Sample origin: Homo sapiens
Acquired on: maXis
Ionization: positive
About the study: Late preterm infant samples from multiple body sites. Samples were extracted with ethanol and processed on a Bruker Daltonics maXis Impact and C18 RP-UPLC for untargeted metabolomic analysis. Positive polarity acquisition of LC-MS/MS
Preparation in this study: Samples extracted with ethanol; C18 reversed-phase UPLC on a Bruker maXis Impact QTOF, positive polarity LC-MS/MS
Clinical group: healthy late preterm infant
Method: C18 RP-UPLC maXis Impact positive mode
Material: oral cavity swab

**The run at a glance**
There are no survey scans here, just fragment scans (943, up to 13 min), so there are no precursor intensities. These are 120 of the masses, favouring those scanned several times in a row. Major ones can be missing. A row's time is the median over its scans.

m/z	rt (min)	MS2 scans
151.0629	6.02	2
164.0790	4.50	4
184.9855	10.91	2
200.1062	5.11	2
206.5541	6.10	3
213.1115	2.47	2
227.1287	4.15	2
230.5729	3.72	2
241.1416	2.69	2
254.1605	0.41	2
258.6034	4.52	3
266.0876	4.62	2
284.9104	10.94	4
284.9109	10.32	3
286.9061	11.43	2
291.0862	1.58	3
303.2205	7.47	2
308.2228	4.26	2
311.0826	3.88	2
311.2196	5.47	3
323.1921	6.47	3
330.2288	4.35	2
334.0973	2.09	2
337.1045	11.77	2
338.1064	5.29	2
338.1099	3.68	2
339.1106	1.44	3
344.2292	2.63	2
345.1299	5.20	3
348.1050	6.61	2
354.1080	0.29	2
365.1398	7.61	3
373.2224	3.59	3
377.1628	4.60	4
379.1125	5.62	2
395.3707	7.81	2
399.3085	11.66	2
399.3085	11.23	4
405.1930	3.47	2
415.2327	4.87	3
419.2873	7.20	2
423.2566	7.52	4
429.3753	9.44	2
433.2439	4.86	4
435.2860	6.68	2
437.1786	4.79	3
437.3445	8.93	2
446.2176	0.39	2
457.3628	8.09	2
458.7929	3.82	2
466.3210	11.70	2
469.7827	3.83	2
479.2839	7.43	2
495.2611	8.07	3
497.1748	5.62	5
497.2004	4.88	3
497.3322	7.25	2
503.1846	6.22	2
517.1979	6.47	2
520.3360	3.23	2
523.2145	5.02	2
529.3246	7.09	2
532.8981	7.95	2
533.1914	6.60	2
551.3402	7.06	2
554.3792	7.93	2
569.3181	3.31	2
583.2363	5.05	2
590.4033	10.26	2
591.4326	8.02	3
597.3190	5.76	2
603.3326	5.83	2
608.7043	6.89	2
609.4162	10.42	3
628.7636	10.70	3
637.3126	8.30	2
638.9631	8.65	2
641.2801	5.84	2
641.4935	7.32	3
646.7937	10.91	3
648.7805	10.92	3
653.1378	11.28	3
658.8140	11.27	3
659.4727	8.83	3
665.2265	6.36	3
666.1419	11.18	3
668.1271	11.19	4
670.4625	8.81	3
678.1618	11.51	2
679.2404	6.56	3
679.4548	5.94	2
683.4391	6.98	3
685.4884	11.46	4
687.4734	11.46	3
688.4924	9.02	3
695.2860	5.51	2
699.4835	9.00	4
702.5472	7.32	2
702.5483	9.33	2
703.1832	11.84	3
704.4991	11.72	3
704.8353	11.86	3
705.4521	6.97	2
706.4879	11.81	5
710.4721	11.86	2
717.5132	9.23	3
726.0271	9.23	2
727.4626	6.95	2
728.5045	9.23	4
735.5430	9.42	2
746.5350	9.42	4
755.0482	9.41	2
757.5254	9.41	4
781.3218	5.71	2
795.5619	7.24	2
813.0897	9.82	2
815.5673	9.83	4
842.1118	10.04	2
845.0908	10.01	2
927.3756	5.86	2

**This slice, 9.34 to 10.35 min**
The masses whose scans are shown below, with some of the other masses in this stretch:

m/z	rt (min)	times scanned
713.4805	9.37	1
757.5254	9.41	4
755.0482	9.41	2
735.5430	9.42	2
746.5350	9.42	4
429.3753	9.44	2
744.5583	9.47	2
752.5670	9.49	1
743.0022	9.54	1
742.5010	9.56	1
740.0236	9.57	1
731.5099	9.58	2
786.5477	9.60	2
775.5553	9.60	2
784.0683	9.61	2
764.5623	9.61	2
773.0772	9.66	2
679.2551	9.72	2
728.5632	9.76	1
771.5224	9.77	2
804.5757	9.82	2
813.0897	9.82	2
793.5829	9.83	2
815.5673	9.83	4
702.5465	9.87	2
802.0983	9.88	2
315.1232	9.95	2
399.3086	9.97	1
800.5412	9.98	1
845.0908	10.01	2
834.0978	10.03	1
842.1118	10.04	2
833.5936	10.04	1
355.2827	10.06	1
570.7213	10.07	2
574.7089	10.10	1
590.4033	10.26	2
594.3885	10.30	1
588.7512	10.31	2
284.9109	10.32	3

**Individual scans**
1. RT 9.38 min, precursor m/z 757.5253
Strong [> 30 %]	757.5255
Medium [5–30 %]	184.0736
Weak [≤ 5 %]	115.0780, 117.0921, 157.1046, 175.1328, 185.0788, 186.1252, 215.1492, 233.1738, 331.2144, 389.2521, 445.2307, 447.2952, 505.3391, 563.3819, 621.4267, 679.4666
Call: Tentative composition C42H75N2NaO6P+. This ion alone may not settle the call.
Fragment ions:
- m/z 757.5255 C42H75N2NaO6P+ (precursor)
- m/z 186.1252 C11H17NNa+
- m/z 175.1328 C9H19O3+
- m/z 117.0921 C6H13O2+

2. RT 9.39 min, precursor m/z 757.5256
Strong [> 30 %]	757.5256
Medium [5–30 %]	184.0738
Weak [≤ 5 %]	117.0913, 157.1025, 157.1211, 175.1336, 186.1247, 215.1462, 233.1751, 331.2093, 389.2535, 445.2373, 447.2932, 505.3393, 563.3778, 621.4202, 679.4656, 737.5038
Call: Tentative composition C42H75N2NaO6P+. This ion alone may not settle the call.
Fragment ions:
- m/z 757.5256 C42H75N2NaO6P+ (precursor)
- m/z 186.1247 C11H17NNa+
- m/z 175.1336 C9H19O3+
- m/z 157.1211 C9H17O2+
- m/z 157.1025 C12H13+
- m/z 117.0913 C6H13O2+

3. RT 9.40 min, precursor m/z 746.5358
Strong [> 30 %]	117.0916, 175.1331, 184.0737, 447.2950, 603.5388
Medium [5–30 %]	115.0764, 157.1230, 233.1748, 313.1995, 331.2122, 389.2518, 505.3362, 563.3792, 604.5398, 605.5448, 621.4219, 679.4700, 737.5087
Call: Formula candidates: C47H72NO6+ 0.09.

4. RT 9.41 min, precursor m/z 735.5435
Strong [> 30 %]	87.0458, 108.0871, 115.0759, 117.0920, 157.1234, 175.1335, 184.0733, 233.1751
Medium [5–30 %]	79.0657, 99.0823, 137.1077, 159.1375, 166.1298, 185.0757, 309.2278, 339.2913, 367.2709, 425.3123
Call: Tentative composition C42H76N2O6P+. A better scan would help confirm this.
Fragment ions:
- m/z 184.0733 C5H15NO4P+
- m/z 175.1335 C9H19O3+
- m/z 159.1375 C9H19O2+
- m/z 157.1234 C9H17O2+
- m/z 117.0920 C6H13O2+
- m/z 115.0759 C6H11O2+
- m/z 99.0823 C6H11O+
- m/z 87.0458 C4H7O2+

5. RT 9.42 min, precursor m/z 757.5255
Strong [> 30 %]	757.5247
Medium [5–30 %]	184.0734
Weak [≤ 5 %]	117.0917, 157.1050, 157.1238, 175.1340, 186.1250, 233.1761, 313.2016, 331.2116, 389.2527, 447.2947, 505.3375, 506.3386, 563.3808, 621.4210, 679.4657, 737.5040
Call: Tentative composition C42H75N2NaO6P+. This ion alone may not settle the call.
Fragment ions:
- m/z 757.5247 C42H75N2NaO6P+ (precursor)
- m/z 186.1250 C11H17NNa+
- m/z 175.1340 C9H19O3+
- m/z 157.1238 C9H17O2+
- m/z 117.0917 C6H13O2+

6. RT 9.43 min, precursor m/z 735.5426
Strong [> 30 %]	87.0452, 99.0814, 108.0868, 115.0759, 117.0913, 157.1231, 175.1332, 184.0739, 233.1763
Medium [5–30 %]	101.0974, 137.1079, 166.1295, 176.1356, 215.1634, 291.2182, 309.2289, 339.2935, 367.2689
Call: Tentative composition C42H76N2O6P+. A better scan would help confirm this.
Fragment ions:
- m/z 367.2689 C17H40N2O4P+
- m/z 215.1634 C12H23O3+
- m/z 175.1332 C9H19O3+
- m/z 157.1231 C9H17O2+
- m/z 117.0913 C6H13O2+
- m/z 115.0759 C6H11O2+
- m/z 101.0974 C6H13O+
- m/z 99.0814 C6H11O+
- m/z 87.0452 C4H7O2+

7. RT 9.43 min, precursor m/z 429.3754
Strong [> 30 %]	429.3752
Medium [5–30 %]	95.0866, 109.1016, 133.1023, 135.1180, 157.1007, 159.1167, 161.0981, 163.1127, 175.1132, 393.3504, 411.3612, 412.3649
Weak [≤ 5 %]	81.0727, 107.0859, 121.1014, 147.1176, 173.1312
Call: [M+H]+ of C29H48O2; a weak lead is CCC(CCC(C)C1CCC2C3C(=O)C=C4CC(O)CCC4(C)C3CCC12C)C(C)C or something close to it. Class: Steroids and steroid derivatives.
Chance of each structure for C29H48O2 [M+H]+:
- 24% CCC(CCC(C)C1CCC2C3C(=O)C=C4CC(O)CCC4(C)C3CCC12C)C(C)C
- 10% 6alpha-hydroxystigmast-4-en-3-one, CCC(CCC(C)C1CCC2C3CC(O)C4=CC(=O)CCC4(C)C3CCC12C)C(C)C
- 5% CCC(CCC(C)C1CCC2C3C(C=O)=C4CC(O)CCC4(C)C3CCC12C)C(C)C
- 61% something else
Fragment ions:
- m/z 429.3752 C29H49O2+ (precursor)
- m/z 411.3612 C29H47O+ loss of H2O
- m/z 393.3504 C29H45+ loss of 2 H2O
- m/z 175.1132 C12H15O+
- m/z 173.1312 C13H17+
- m/z 163.1127 C11H15O+
- m/z 161.0981 C11H13O+
- m/z 159.1167 C12H15+
- m/z 157.1007 C12H13+
- m/z 147.1176 C11H15+
- m/z 135.1180 C10H15+
- m/z 133.1023 C10H13+
- m/z 121.1014 C9H13+
- m/z 109.1016 C8H13+
- m/z 107.0859 C8H11+
- m/z 95.0866 C7H11+

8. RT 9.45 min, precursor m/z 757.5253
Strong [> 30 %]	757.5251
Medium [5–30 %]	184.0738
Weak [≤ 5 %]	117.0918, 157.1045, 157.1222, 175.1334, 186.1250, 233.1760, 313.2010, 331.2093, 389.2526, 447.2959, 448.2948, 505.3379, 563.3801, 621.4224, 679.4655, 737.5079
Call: Tentative composition C42H75N2NaO6P+. This ion alone may not settle the call.
Fragment ions:
- m/z 757.5251 C42H75N2NaO6P+ (precursor)
- m/z 186.1250 C11H17NNa+
- m/z 175.1334 C9H19O3+
- m/z 157.1222 C9H17O2+
- m/z 117.0918 C6H13O2+

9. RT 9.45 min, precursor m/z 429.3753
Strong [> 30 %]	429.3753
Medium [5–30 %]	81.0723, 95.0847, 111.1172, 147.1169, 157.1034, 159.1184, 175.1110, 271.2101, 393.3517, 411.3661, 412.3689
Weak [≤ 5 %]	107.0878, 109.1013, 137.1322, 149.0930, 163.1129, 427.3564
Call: Tentative composition C29H49O2+.
Fragment ions:
- m/z 429.3753 C29H49O2+ (precursor)
- m/z 411.3661 C29H47O+ loss of H2O
- m/z 393.3517 C29H45+ loss of 2 H2O
- m/z 175.1110 C12H15O+
- m/z 163.1129 C11H15O+
- m/z 159.1184 C12H15+
- m/z 157.1034 C12H13+
- m/z 147.1169 C11H15+
- m/z 137.1322 C10H17+
- m/z 111.1172 C8H15+
- m/z 109.1013 C8H13+
- m/z 95.0847 C7H11+

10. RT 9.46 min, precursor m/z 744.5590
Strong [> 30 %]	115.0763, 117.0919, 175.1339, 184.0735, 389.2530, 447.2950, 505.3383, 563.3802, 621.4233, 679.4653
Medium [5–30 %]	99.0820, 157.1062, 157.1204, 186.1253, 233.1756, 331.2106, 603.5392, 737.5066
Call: Tentative composition C41H79NO8P+.

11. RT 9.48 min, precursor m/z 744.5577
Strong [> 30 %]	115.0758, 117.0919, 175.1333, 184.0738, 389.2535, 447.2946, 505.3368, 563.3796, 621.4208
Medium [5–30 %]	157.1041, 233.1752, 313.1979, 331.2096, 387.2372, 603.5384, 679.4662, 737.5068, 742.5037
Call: Tentative composition C41H79NO8P+. A better scan would help confirm this.

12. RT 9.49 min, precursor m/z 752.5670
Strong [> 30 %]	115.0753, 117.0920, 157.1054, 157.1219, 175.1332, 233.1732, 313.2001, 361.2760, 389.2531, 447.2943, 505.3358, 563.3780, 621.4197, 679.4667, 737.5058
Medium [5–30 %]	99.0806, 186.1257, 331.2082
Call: Formula candidates: C43H78NO9+ 0.25.

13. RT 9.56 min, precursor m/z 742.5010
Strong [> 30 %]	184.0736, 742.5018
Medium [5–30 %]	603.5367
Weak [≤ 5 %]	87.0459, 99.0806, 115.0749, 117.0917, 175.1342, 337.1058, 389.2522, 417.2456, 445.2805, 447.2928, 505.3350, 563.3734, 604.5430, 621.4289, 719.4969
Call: Low-mass fragments fit 87.0459 C4H7O2+. Formula candidates: C40H73NO9P+ 0.20.

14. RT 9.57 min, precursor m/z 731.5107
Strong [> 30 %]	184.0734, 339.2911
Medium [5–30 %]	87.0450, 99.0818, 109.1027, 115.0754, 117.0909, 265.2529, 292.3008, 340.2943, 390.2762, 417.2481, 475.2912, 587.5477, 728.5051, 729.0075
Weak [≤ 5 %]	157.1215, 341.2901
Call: Low-mass fragments fit 109.1027 C8H13+, 87.0450 C4H7O2+.

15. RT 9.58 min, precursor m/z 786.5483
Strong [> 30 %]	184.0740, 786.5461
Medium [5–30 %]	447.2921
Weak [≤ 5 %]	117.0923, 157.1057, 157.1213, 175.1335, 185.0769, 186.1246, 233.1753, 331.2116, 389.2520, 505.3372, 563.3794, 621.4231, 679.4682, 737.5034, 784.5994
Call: Tentative composition C44H78NNaO7P+. This ion alone may not settle the call.
Fragment ions:
- m/z 786.5461 C44H78NNaO7P+ (precursor)
- m/z 233.1753 C12H25O4+
- m/z 186.1246 C11H17NNa+
- m/z 175.1335 C9H19O3+
- m/z 157.1213 C9H17O2+
- m/z 117.0923 C6H13O2+

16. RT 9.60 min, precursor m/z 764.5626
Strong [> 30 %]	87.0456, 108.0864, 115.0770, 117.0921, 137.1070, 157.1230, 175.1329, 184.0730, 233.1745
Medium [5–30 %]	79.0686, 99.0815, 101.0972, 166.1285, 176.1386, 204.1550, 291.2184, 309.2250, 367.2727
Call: A weak lead: PC O-36:6, C44H78NO7P, [M+H]+. A better scan would help confirm this.
Fragment ions:
- m/z 233.1745 C12H25O4+
- m/z 184.0730 C5H15NO4P+
- m/z 175.1329 C9H19O3+
- m/z 157.1230 C9H17O2+
- m/z 117.0921 C6H13O2+
- m/z 115.0770 C6H11O2+
- m/z 101.0972 C6H13O+
- m/z 99.0815 C6H11O+
- m/z 87.0456 C4H7O2+

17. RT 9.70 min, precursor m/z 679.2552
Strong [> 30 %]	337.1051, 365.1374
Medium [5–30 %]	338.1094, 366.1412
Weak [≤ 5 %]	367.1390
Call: Formula candidates: C33H43O15+ 0.27; C40H39O10+ 0.10.

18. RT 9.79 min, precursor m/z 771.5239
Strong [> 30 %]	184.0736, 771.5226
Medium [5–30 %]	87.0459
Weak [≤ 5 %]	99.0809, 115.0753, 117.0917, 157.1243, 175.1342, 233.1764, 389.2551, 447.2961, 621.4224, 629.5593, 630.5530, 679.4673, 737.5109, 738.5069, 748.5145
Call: Low-mass fragments fit 157.1243 C9H17O2+, 87.0459 C4H7O2+.

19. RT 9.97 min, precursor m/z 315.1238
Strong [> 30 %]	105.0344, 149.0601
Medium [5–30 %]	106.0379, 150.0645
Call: Likely Diethylene glycol dibenzoate, O=C(OCCOCCOC(=O)c1ccccc1)c1ccccc1 or a close isomer (C18H18O5, [M+H]+).
Chance of each structure for C18H18O5 [M+H]+:
- 45% Diethylene glycol dibenzoate, O=C(OCCOCCOC(=O)c1ccccc1)c1ccccc1
- 55% something else
Fragment ions:
- m/z 149.0601 C9H9O2+
- m/z 105.0344 C7H5O+

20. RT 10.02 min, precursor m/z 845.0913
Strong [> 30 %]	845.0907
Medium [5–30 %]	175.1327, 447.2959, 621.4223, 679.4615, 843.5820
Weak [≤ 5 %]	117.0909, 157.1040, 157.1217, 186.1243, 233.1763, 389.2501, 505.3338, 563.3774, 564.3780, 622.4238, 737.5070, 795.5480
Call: Not annotated.

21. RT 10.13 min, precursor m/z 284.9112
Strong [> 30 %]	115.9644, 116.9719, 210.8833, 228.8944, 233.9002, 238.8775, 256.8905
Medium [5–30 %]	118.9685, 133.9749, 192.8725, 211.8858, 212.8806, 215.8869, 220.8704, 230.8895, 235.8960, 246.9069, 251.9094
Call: Reads as inorganic or metal-containing ion.

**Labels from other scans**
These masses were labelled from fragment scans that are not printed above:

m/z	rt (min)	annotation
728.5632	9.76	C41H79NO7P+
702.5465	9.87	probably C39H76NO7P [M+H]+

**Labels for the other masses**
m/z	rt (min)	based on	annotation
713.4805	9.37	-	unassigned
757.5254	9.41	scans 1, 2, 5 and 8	tentatively C42H75N2NaO6P+
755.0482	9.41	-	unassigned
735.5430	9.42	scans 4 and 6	tentatively C42H76N2O6P+
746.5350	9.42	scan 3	unassigned
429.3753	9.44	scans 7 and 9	tentatively CCC(CCC(C)C1CCC2C3C(=O)C=C4CC(O)CCC4(C)C3CCC12C)C(C)C or an isomer, C29H48O2 [M+H]+
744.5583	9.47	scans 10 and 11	tentatively C41H79NO8P+
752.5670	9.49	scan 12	unassigned
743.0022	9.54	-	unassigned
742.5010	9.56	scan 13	unassigned
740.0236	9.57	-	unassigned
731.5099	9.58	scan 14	unassigned
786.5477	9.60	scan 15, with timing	probably [M+Na]+ of the molecule that gives 764.5623 (tentatively PC O-36:6)
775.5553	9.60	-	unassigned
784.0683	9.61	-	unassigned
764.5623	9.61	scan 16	tentatively PC O-36:6, C44H78NO7P [M+H]+
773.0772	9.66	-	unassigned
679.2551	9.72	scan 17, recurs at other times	unassigned (perhaps background, or a peak's tail)
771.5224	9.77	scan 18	unassigned
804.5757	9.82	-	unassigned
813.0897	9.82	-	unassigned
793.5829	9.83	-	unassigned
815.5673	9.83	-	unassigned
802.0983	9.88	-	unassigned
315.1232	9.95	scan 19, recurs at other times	likely Diethylene glycol dibenzoate or an isomer, C18H18O5 [M+H]+, usually a lab contaminant (perhaps background, or a peak's tail)
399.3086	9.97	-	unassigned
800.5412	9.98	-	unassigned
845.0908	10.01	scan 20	unassigned
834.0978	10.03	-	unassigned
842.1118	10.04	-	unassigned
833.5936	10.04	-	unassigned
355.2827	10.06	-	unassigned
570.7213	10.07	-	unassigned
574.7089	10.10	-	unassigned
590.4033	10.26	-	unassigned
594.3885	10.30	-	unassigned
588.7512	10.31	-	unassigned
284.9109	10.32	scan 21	probably an inorganic or metal-containing ion

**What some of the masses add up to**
- At 9.61 min, 2 masses probably come from one molecule, tentatively PC O-36:6 (C44H78NO7P): 764.5623 [M+H]+ and 786.5477 [M+Na]+.